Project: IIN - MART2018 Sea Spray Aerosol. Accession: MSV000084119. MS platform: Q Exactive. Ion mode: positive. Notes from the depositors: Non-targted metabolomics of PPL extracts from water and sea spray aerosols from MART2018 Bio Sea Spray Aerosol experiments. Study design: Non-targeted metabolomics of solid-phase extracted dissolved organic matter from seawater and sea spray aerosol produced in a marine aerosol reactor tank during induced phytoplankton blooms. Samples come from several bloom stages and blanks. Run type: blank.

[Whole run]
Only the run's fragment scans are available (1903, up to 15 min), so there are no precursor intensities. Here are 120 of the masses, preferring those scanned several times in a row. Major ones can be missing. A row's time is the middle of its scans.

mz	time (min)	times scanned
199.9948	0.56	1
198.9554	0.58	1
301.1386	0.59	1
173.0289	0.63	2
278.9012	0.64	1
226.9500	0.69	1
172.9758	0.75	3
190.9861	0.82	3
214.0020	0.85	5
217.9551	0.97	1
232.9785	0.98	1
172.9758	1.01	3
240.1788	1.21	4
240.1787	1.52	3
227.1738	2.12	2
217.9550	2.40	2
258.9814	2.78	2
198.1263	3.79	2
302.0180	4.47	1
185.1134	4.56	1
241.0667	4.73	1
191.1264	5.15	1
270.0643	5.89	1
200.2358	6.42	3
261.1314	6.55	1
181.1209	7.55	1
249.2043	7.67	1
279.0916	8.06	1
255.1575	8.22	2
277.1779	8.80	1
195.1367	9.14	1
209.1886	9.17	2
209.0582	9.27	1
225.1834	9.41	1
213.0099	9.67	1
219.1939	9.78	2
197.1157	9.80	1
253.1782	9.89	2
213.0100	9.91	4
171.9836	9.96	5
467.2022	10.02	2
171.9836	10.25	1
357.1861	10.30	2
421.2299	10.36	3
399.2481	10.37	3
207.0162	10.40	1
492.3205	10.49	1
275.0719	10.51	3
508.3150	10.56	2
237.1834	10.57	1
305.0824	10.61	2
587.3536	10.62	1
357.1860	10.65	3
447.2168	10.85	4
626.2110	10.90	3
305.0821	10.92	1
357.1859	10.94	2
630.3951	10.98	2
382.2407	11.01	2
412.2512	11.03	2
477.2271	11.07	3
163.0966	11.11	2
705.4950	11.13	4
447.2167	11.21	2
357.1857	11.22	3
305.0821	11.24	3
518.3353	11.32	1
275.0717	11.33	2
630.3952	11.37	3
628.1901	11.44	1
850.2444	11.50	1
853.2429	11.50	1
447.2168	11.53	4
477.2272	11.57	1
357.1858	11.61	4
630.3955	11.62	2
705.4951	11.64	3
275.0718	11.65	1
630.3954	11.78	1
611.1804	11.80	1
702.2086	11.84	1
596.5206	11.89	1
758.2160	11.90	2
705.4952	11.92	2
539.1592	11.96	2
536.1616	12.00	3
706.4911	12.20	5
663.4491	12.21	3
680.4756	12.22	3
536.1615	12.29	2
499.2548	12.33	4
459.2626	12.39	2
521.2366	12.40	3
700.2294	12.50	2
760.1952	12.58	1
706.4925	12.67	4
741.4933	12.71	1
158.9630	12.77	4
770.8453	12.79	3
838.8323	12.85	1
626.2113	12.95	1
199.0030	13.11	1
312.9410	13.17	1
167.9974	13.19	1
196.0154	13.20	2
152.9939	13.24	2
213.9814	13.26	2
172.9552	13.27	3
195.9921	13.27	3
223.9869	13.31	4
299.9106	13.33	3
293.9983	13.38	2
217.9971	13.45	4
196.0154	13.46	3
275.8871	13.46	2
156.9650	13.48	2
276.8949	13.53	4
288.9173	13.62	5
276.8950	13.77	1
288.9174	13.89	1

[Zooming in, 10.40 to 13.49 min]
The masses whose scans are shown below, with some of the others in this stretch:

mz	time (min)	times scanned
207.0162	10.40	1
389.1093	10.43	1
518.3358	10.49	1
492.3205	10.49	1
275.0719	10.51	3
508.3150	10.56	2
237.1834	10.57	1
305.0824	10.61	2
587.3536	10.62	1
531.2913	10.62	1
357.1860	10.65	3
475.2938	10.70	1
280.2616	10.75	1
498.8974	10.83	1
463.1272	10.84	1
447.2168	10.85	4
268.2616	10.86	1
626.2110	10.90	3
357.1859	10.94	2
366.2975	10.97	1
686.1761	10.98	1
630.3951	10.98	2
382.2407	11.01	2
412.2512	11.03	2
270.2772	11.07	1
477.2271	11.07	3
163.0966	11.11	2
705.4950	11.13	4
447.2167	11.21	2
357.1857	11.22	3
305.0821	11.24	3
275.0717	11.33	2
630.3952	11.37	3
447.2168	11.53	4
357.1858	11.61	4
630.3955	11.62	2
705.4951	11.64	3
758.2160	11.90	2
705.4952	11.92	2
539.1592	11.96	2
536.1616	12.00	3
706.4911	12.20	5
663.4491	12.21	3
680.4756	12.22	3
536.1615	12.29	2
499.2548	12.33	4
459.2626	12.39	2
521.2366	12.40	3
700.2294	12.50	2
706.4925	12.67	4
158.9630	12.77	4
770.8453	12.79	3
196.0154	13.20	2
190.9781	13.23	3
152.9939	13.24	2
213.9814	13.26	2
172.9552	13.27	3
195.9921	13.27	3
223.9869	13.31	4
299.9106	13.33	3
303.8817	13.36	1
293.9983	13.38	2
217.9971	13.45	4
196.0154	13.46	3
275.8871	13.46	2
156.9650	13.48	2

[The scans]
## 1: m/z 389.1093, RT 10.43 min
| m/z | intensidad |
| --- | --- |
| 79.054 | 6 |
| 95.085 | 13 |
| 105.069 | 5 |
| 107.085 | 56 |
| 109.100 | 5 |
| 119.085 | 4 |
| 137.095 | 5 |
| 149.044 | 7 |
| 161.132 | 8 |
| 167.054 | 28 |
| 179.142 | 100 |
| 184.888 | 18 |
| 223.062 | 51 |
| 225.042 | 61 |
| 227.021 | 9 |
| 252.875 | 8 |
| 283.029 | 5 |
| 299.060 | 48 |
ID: No confident formula. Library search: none.

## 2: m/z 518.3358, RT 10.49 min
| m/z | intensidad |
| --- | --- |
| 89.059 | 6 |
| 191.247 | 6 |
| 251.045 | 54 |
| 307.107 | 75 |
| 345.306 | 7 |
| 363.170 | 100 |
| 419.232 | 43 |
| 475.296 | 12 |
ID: Ion formula probably C30H49NO4P+. (p = 0.70).
Peak assignments: 251.045 C12H12O4P+; 307.107 C16H20O4P+; 363.170 C20H28O4P+ (C10H21N lost); 419.232 C24H36O4P+ (C6H13N lost); 475.296 C28H44O4P+ (C2H5N lost)

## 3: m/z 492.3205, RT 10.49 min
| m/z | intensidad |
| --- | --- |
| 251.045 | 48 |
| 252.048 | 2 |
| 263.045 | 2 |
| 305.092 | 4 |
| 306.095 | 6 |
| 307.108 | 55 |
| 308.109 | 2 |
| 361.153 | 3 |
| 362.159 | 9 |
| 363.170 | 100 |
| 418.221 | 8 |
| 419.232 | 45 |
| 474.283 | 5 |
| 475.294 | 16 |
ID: [M+NH4]+ of C28H43O4P; best candidate, uncertain: bis(2,4-ditert-butylphenyl) hydrogen phosphate, CC(C)(C)c1ccc(OP(=O)(O)Oc2ccc(C(C)(C)C)cc2C(C)(C)C)c(C(C)(C)C)c1. (p = 0.62). Class: Organic phosphoric acids and derivatives.
Candidates for C28H43O4P [M+NH4]+, with the chance of each: bis(2,4-ditert-butylphenyl) hydrogen phosphate, CC(C)(C)c1ccc(OP(=O)(O)Oc2ccc(C(C)(C)C)cc2C(C)(C)C)c(C(C)(C)C)c1: 62%; bis(2,6-ditert-butylphenyl) hydrogen phosphate, CC(C)(C)c1cccc(C(C)(C)C)c1OP(=O)(O)Oc1c(C(C)(C)C)cccc1C(C)(C)C: 4%; bis(3,5-ditert-butylphenyl) hydrogen phosphate, CC(C)(C)c1cc(OP(=O)(O)Oc2cc(C(C)(C)C)cc(C(C)(C)C)c2)cc(C(C)(C)C)c1: 3%; other: 31%
Peak assignments: 251.045 C12H12O4P+; 307.108 C16H20O4P+ (C12H27N lost); 363.170 C20H28O4P+ (C8H19N lost); 419.232 C24H36O4P+ (C4H11N lost); 475.294 C28H44O4P+ (NH3 lost)

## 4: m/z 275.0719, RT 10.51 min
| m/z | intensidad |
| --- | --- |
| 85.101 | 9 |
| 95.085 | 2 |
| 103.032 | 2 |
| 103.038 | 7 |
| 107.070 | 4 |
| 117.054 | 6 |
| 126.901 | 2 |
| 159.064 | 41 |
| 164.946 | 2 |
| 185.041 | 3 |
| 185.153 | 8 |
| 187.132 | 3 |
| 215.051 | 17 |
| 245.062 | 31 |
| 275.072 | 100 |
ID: Losses from the precursor: CH2O to 245.062, C2H4O2 to 215.051. Formula candidates: C9H16NaO8+, score 0.64. Top candidate: [M+Na]+ of C9H16O8. If C9H16NaO8+: fragments: 245.062 C8H14NaO7+, 215.051 C7H12NaO6+, 185.041 C6H10NaO5+, 159.064 C7H11O4+, 117.054 C5H9O3+, 107.070 C4H11O3+, 103.038 C4H7O3+, 95.085 C7H11+, 85.101 C6H13+. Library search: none.

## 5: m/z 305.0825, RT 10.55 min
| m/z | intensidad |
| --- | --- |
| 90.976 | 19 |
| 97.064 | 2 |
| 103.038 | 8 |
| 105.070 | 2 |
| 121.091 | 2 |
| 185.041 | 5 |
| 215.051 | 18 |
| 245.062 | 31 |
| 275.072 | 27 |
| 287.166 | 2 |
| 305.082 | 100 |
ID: Ion formula probably C10H18NaO9+. (p = 0.62).
Peak assignments: 97.064 C6H9O+; 103.038 C4H7O3+; 105.070 C8H9+; 185.041 C6H10NaO5+ (C4H8O4 lost); 215.051 C7H12NaO6+ (C3H6O3 lost); 245.062 C8H14NaO7+ (C2H4O2 lost); 275.072 C9H16NaO8+ (CH2O lost); 305.082 precursor

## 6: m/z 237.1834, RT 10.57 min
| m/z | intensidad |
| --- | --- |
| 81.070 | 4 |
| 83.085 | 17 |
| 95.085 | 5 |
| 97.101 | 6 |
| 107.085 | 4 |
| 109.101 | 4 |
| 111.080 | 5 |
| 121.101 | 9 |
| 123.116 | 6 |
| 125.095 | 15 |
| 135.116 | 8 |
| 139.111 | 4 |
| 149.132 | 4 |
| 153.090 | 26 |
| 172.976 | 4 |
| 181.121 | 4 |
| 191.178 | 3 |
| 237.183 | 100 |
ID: The ion is C15H25O2+. (p = 1.00).
Peak assignments: 81.070 C6H9+ (C9H16O2 lost); 83.085 C6H11+ (C9H14O2 lost); 95.085 C7H11+ (C8H14O2 lost); 97.101 C7H13+ (C8H12O2 lost); 107.085 C8H11+ (C7H14O2 lost); 109.101 C8H13+ (C7H12O2 lost); 111.080 C7H11O+ (C8H14O lost); 121.101 C9H13+ (C6H12O2 lost); 123.116 C9H15+ (C6H10O2 lost); 125.095 C8H13O+ (C7H12O lost); 135.116 C10H15+ (C5H10O2 lost); 139.111 C9H15O+ (C6H10O lost); 149.132 C11H17+ (C4H8O2 lost); 153.090 C9H13O2+ (C6H12 lost); 181.121 C11H17O2+ (C4H8 lost); 191.178 C14H23+ (CH2O2 lost); 237.183 precursor

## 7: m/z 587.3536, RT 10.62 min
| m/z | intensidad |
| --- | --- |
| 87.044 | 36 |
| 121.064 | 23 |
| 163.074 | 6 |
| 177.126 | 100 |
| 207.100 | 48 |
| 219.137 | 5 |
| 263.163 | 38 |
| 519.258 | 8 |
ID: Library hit: CC(C)(C)c1cc(CCC(=O)OCCOCCOCCOC(=O)CCc2cc(C)c(O)c(C(C)(C)C)c2)cc(C)c1O; C34H50O8; [M+H]+.
Peak assignments: 87.044 C4H7O2+; 121.064 C8H9O+; 163.074 C10H11O2+; 177.126 C12H17O+; 207.100 C12H15O3+; 219.137 C14H19O2+; 263.163 C16H23O3+

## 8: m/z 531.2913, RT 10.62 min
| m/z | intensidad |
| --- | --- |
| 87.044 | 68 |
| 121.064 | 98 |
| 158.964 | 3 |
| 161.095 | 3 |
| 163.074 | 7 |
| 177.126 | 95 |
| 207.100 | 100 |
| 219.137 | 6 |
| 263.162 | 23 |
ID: [M+H]+ of C30H42O8, probably Cc1cc(CCC(=O)OCCOCCOCCOC(=O)CCc2cc(C)c(O)c(C(C)(C)C)c2)ccc1O. (p = 0.72). Class: Benzene and substituted derivatives.
Candidates for C30H42O8 [M+H]+, with the chance of each: Cc1cc(CCC(=O)OCCOCCOCCOC(=O)CCc2cc(C)c(O)c(C(C)(C)C)c2)ccc1O: 72%; other: 28%
Peak assignments: 87.044 C4H7O2+; 121.064 C8H9O+; 163.074 C10H11O2+; 177.126 C12H17O+; 207.100 C12H15O3+; 219.137 C14H19O2+; 263.162 C16H23O3+

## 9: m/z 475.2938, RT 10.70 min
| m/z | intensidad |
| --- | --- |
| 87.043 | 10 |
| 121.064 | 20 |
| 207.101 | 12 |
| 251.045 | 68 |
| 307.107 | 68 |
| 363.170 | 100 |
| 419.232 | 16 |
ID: [M+H]+ of C28H43O4P; best candidate, uncertain: bis(2,4-ditert-butylphenyl) hydrogen phosphate, CC(C)(C)c1ccc(OP(=O)(O)Oc2ccc(C(C)(C)C)cc2C(C)(C)C)c(C(C)(C)C)c1. (p = 0.58). Class: Organic phosphoric acids and derivatives.
Candidates for C28H43O4P [M+H]+, with the chance of each: bis(2,4-ditert-butylphenyl) hydrogen phosphate, CC(C)(C)c1ccc(OP(=O)(O)Oc2ccc(C(C)(C)C)cc2C(C)(C)C)c(C(C)(C)C)c1: 58%; other: 42%
Peak assignments: 121.064 C8H9O+; 251.045 C12H12O4P+; 307.107 C16H20O4P+ (C12H24 lost); 363.170 C20H28O4P+ (C8H16 lost); 419.232 C24H36O4P+ (C4H8 lost)

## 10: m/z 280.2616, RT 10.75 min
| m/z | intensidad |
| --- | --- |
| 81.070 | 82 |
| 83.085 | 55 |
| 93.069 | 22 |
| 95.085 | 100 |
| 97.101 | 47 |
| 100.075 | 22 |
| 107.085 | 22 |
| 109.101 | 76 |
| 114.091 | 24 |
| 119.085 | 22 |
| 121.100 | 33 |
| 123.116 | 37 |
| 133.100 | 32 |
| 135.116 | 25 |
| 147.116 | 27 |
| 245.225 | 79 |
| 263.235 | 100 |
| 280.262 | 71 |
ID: The ion is C18H34NO+. (p = 0.99).
Peak assignments: 81.070 C6H9+ (C12H25NO lost); 83.085 C6H11+ (C12H23NO lost); 93.069 C7H9+ (C11H25NO lost); 95.085 C7H11+ (C11H23NO lost); 97.101 C7H13+ (C11H21NO lost); 100.075 C5H10NO+ (C13H24 lost); 107.085 C8H11+ (C10H23NO lost); 109.101 C8H13+ (C10H21NO lost); 114.091 C6H12NO+ (C12H22 lost); 119.085 C9H11+; 121.100 C9H13+ (C9H21NO lost); 123.116 C9H15+ (C9H19NO lost); 133.100 C10H13+; 135.116 C10H15+ (C8H19NO lost); 147.116 C11H15+; 245.225 C18H29+ (H2O + NH3 lost); 263.235 C18H31O+ (NH3 lost); 280.262 precursor

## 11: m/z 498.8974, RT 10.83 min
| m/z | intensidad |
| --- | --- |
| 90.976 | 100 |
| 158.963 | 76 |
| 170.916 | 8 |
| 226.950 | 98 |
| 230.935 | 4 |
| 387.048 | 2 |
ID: Reads as salt cluster ion. (p = 0.96)

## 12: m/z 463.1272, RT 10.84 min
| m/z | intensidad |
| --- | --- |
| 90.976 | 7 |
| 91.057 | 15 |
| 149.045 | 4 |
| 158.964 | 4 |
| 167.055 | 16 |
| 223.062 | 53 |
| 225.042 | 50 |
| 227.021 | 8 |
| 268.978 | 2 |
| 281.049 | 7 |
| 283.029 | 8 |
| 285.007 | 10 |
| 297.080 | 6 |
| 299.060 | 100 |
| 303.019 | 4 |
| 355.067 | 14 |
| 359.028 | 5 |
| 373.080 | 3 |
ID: Reads as siloxane background ion. (p = 0.99)

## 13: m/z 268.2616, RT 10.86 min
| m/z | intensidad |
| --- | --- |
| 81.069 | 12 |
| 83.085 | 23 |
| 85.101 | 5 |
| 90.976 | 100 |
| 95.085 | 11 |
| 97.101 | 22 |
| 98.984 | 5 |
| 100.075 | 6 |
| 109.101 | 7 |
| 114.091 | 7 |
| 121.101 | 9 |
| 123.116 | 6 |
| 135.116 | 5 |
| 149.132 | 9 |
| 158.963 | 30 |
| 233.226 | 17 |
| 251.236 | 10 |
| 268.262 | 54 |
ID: Ion formula probably C17H34NO+.

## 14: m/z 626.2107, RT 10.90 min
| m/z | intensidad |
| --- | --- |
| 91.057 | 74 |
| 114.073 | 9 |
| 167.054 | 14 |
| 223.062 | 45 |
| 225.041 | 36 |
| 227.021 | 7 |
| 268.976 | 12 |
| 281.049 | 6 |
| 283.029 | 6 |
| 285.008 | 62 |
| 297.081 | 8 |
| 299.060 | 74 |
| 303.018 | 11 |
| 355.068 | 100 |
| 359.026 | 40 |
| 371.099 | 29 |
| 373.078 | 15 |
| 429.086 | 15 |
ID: Reads as siloxane background ion. (p = 0.95)

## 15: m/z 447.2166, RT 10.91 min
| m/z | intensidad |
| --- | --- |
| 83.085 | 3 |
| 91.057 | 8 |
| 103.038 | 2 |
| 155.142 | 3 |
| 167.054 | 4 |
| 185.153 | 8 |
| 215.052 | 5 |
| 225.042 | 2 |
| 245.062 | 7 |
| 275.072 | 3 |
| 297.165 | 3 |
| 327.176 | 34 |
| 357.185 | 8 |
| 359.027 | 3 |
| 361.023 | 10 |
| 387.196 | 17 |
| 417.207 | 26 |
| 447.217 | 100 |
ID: Ion formula probably C19H36NaO10+. This ion alone may not settle the call. (p = 0.65).
Peak assignments: 83.085 C6H11+; 103.038 C4H7O3+; 155.142 C10H19O+; 167.054 C5H11O6+; 185.153 C11H21O2+; 215.052 C7H12NaO6+; 245.062 C8H14NaO7+; 275.072 C9H16NaO8+ (C10H20O2 lost); 297.165 C14H26NaO5+ (C5H10O5 lost); 327.176 C15H28NaO6+ (C4H8O4 lost); 357.185 C16H30NaO7+ (C3H6O3 lost); 387.196 C17H32NaO8+ (C2H4O2 lost); 417.207 C18H34NaO9+ (CH2O lost); 447.217 precursor

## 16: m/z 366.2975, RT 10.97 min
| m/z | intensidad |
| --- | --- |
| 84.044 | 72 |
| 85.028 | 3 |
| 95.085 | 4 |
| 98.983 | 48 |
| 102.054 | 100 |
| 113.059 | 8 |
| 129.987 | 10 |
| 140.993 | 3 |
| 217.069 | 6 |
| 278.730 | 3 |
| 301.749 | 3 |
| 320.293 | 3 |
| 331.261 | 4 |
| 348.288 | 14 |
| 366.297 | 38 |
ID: The ion is C22H40NO3+. (p = 0.99).
Peak assignments: 84.044 C4H6NO+; 95.085 C7H11+; 102.054 C4H8NO2+; 113.059 C6H9O2+; 331.261 C22H35O2+ (H2O + NH3 lost); 348.288 C22H38NO2+ (H2O lost); 366.297 precursor

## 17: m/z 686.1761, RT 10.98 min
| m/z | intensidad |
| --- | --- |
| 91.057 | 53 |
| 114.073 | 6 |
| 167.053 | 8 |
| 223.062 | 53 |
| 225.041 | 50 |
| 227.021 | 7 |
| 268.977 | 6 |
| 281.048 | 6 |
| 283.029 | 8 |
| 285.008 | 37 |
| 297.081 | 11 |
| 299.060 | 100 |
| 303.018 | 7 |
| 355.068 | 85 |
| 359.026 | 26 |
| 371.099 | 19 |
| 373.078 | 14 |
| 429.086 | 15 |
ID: Reads as siloxane background ion. (p = 0.95)

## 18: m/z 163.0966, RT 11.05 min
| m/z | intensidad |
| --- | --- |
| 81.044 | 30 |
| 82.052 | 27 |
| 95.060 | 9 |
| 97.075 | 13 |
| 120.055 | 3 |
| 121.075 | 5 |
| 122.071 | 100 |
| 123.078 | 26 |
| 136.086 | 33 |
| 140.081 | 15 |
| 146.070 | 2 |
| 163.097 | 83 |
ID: The ion is C8H11N4+. (p = 1.00).
Peak assignments: 81.044 C4H5N2+ (C4H6N2 lost); 95.060 C5H7N2+ (C3H4N2 lost); 97.075 C5H9N2+ (C3H2N2 lost); 121.075 C7H9N2+ (CH2N2 lost); 122.071 C6H8N3+ (C2H3N lost); 123.078 C6H9N3+•; 136.086 C7H10N3+ (HCN lost); 163.097 precursor

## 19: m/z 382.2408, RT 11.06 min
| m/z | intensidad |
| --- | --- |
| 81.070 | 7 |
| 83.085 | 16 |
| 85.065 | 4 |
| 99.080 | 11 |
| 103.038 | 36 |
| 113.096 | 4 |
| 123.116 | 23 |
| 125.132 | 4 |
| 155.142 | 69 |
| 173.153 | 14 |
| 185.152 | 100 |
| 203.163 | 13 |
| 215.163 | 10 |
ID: Ion C17H36NO8+, likely [M+NH4]+ of C17H32O8; structure open. (p = 0.96).
Peak assignments: 81.070 C6H9+; 83.085 C6H11+; 85.065 C5H9O+; 99.080 C6H11O+; 103.038 C4H7O3+; 123.116 C9H15+; 125.132 C9H17+; 155.142 C10H19O+; 173.153 C10H21O2+; 185.152 C11H21O2+ (C6H15NO6 lost); 203.163 C11H23O3+ (C6H13NO5 lost); 215.163 C12H23O3+ (C5H13NO5 lost)

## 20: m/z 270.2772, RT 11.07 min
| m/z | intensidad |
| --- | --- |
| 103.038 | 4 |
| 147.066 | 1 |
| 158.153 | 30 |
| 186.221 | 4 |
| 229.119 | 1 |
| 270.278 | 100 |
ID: The ion is C17H36NO+. (p = 1.00).
Candidates for C17H35NO [M+H]+, with the chance of each: N-octylnonanamide, CCCCCCCCNC(=O)CCCCCCCC: 21%; other: 79%
Peak assignments: 158.153 C9H20NO+ (C8H16 lost); 186.221 C12H28N+ (C5H8O lost); 270.278 precursor

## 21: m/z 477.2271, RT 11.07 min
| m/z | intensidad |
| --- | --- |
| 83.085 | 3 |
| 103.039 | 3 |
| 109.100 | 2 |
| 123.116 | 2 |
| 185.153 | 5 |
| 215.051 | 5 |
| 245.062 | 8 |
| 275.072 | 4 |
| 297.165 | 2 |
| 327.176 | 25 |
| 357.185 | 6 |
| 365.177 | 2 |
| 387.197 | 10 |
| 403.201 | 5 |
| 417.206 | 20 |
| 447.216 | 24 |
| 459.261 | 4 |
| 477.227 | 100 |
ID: Ion formula probably C20H38NaO11+. (p = 0.66).
Peak assignments: 83.085 C6H11+; 103.039 C4H7O3+; 109.100 C8H13+; 123.116 C9H15+; 185.153 C11H21O2+; 215.051 C7H12NaO6+; 245.062 C8H14NaO7+; 275.072 C9H16NaO8+; 297.165 C14H26NaO5+ (C6H12O6 lost); 327.176 C15H28NaO6+ (C5H10O5 lost); 357.185 C16H30NaO7+ (C4H8O4 lost); 365.177 C14H30NaO9+ (C6H8O2 lost); 387.197 C17H32NaO8+ (C3H6O3 lost); 417.206 C18H34NaO9+ (C2H4O2 lost); 447.216 C19H36NaO10+ (CH2O lost); 477.227 precursor

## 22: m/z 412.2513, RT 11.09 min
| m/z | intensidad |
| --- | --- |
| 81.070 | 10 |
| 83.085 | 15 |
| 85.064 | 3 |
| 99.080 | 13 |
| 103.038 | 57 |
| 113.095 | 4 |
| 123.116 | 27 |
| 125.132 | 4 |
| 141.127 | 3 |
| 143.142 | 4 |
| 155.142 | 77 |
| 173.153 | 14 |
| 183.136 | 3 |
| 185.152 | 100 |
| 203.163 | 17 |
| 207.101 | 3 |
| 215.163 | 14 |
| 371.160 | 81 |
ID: Ion C18H38NO9+, likely [M+NH4]+ of C18H34O9; structure open. (p = 0.94).
Peak assignments: 81.070 C6H9+; 83.085 C6H11+; 99.080 C6H11O+; 103.038 C4H7O3+; 123.116 C9H15+; 155.142 C10H19O+; 173.153 C10H21O2+; 185.152 C11H21O2+; 203.163 C11H23O3+; 215.163 C12H23O3+ (C6H15NO6 lost)

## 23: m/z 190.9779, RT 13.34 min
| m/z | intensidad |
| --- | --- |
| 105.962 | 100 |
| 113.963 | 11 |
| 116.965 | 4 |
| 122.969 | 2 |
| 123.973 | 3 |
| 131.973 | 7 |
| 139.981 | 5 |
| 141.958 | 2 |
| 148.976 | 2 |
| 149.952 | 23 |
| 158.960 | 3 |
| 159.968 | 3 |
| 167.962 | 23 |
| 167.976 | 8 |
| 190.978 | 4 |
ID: Reads as inorganic or metal-containing ion. (p = 0.80)

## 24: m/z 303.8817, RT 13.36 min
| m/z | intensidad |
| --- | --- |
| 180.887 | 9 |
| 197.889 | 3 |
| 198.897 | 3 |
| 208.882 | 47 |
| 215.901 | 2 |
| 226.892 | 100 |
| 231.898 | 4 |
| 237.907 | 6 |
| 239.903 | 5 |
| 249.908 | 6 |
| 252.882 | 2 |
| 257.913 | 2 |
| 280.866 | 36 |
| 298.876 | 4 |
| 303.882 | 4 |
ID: Reads as inorganic or metal-containing ion. (p = 0.80)

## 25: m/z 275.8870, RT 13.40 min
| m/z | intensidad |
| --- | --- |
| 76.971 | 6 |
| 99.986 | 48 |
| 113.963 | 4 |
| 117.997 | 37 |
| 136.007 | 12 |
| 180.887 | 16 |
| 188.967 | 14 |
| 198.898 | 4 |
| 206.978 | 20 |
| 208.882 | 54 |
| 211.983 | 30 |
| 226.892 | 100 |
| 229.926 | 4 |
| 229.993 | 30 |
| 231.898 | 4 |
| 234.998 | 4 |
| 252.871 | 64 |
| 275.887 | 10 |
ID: Reads as inorganic or metal-containing ion. (p = 0.80)

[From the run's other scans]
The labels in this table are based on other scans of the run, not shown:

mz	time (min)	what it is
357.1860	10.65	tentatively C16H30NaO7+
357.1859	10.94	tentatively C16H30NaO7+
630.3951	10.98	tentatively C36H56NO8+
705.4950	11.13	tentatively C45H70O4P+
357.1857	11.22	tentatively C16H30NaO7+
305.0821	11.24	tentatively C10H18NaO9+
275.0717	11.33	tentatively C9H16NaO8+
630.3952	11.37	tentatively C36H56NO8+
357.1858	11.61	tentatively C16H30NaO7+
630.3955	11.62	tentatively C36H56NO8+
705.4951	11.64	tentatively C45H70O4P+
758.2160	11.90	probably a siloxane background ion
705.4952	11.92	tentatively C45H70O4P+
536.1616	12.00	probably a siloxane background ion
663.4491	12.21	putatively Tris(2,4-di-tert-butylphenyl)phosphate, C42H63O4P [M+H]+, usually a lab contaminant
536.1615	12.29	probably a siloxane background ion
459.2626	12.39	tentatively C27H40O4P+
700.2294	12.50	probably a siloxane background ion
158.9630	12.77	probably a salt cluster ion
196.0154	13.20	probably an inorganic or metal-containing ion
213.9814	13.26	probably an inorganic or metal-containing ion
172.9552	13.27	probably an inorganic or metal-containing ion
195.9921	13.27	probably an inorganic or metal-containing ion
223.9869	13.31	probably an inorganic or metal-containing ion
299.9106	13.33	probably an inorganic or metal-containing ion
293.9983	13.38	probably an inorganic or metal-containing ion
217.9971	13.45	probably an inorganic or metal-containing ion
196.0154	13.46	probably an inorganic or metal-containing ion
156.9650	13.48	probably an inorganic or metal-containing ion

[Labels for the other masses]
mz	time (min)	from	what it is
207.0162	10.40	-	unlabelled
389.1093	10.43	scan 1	unlabelled
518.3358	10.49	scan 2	tentatively C30H49NO4P+
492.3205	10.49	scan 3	tentatively bis(2,4-ditert-butylphenyl) hydrogen phosphate, C28H43O4P [M+NH4]+, usually a lab contaminant
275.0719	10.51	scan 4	unlabelled
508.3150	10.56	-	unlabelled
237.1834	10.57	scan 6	C15H25O2+
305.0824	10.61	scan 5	tentatively C10H18NaO9+
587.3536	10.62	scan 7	putatively Cc1cc(CCC(=O)OCCOCCOCCOC(=O)CCc2cc(C)c(O)c(C(C)(C)C)c2)cc(C(C)(C)C)c1O, C34H50O8 [M+H]+, usually a lab contaminant
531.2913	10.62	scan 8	likely Cc1cc(CCC(=O)OCCOCCOCCOC(=O)CCc2cc(C)c(O)c(C(C)(C)C)c2)ccc1O, C30H42O8 [M+H]+, usually a lab contaminant
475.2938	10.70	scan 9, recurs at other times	tentatively bis(2,4-ditert-butylphenyl) hydrogen phosphate, C28H43O4P [M+H]+, usually a lab contaminant (perhaps background, or a peak's tail)
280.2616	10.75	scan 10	C18H34NO+
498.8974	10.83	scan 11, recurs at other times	probably a salt cluster ion (perhaps background, or a peak's tail)
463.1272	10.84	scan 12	probably a siloxane background ion
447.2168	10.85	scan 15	tentatively C19H36NaO10+
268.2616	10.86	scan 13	tentatively C17H34NO+
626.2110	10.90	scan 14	probably a siloxane background ion
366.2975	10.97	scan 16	C22H40NO3+
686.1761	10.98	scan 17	probably a siloxane background ion
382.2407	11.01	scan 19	probably C17H32O8 [M+NH4]+
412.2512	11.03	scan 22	probably C18H34O9 [M+NH4]+
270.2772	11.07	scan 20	C17H36NO+
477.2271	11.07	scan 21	tentatively C20H38NaO11+
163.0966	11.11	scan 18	C8H11N4+
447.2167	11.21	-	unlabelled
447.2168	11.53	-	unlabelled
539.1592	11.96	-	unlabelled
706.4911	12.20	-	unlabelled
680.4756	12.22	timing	probably [M+NH4]+ of the molecule that gives 663.4491 (putatively Tris(2,4-di-tert-butylphenyl)phosphate), usually a lab contaminant
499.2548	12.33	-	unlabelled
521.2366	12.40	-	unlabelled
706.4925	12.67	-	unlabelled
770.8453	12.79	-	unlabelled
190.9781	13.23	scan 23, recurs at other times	probably an inorganic or metal-containing ion (perhaps background, or a peak's tail)
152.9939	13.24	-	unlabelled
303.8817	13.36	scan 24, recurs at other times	probably an inorganic or metal-containing ion (perhaps background, or a peak's tail)
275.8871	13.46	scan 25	probably an inorganic or metal-containing ion

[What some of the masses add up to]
- At 12.21 min, 2 masses probably come from one molecule, putatively Tris(2,4-di-tert-butylphenyl)phosphate (C42H63O4P), usually a lab contaminant: 663.4491 [M+H]+ and 680.4756 [M+NH4]+.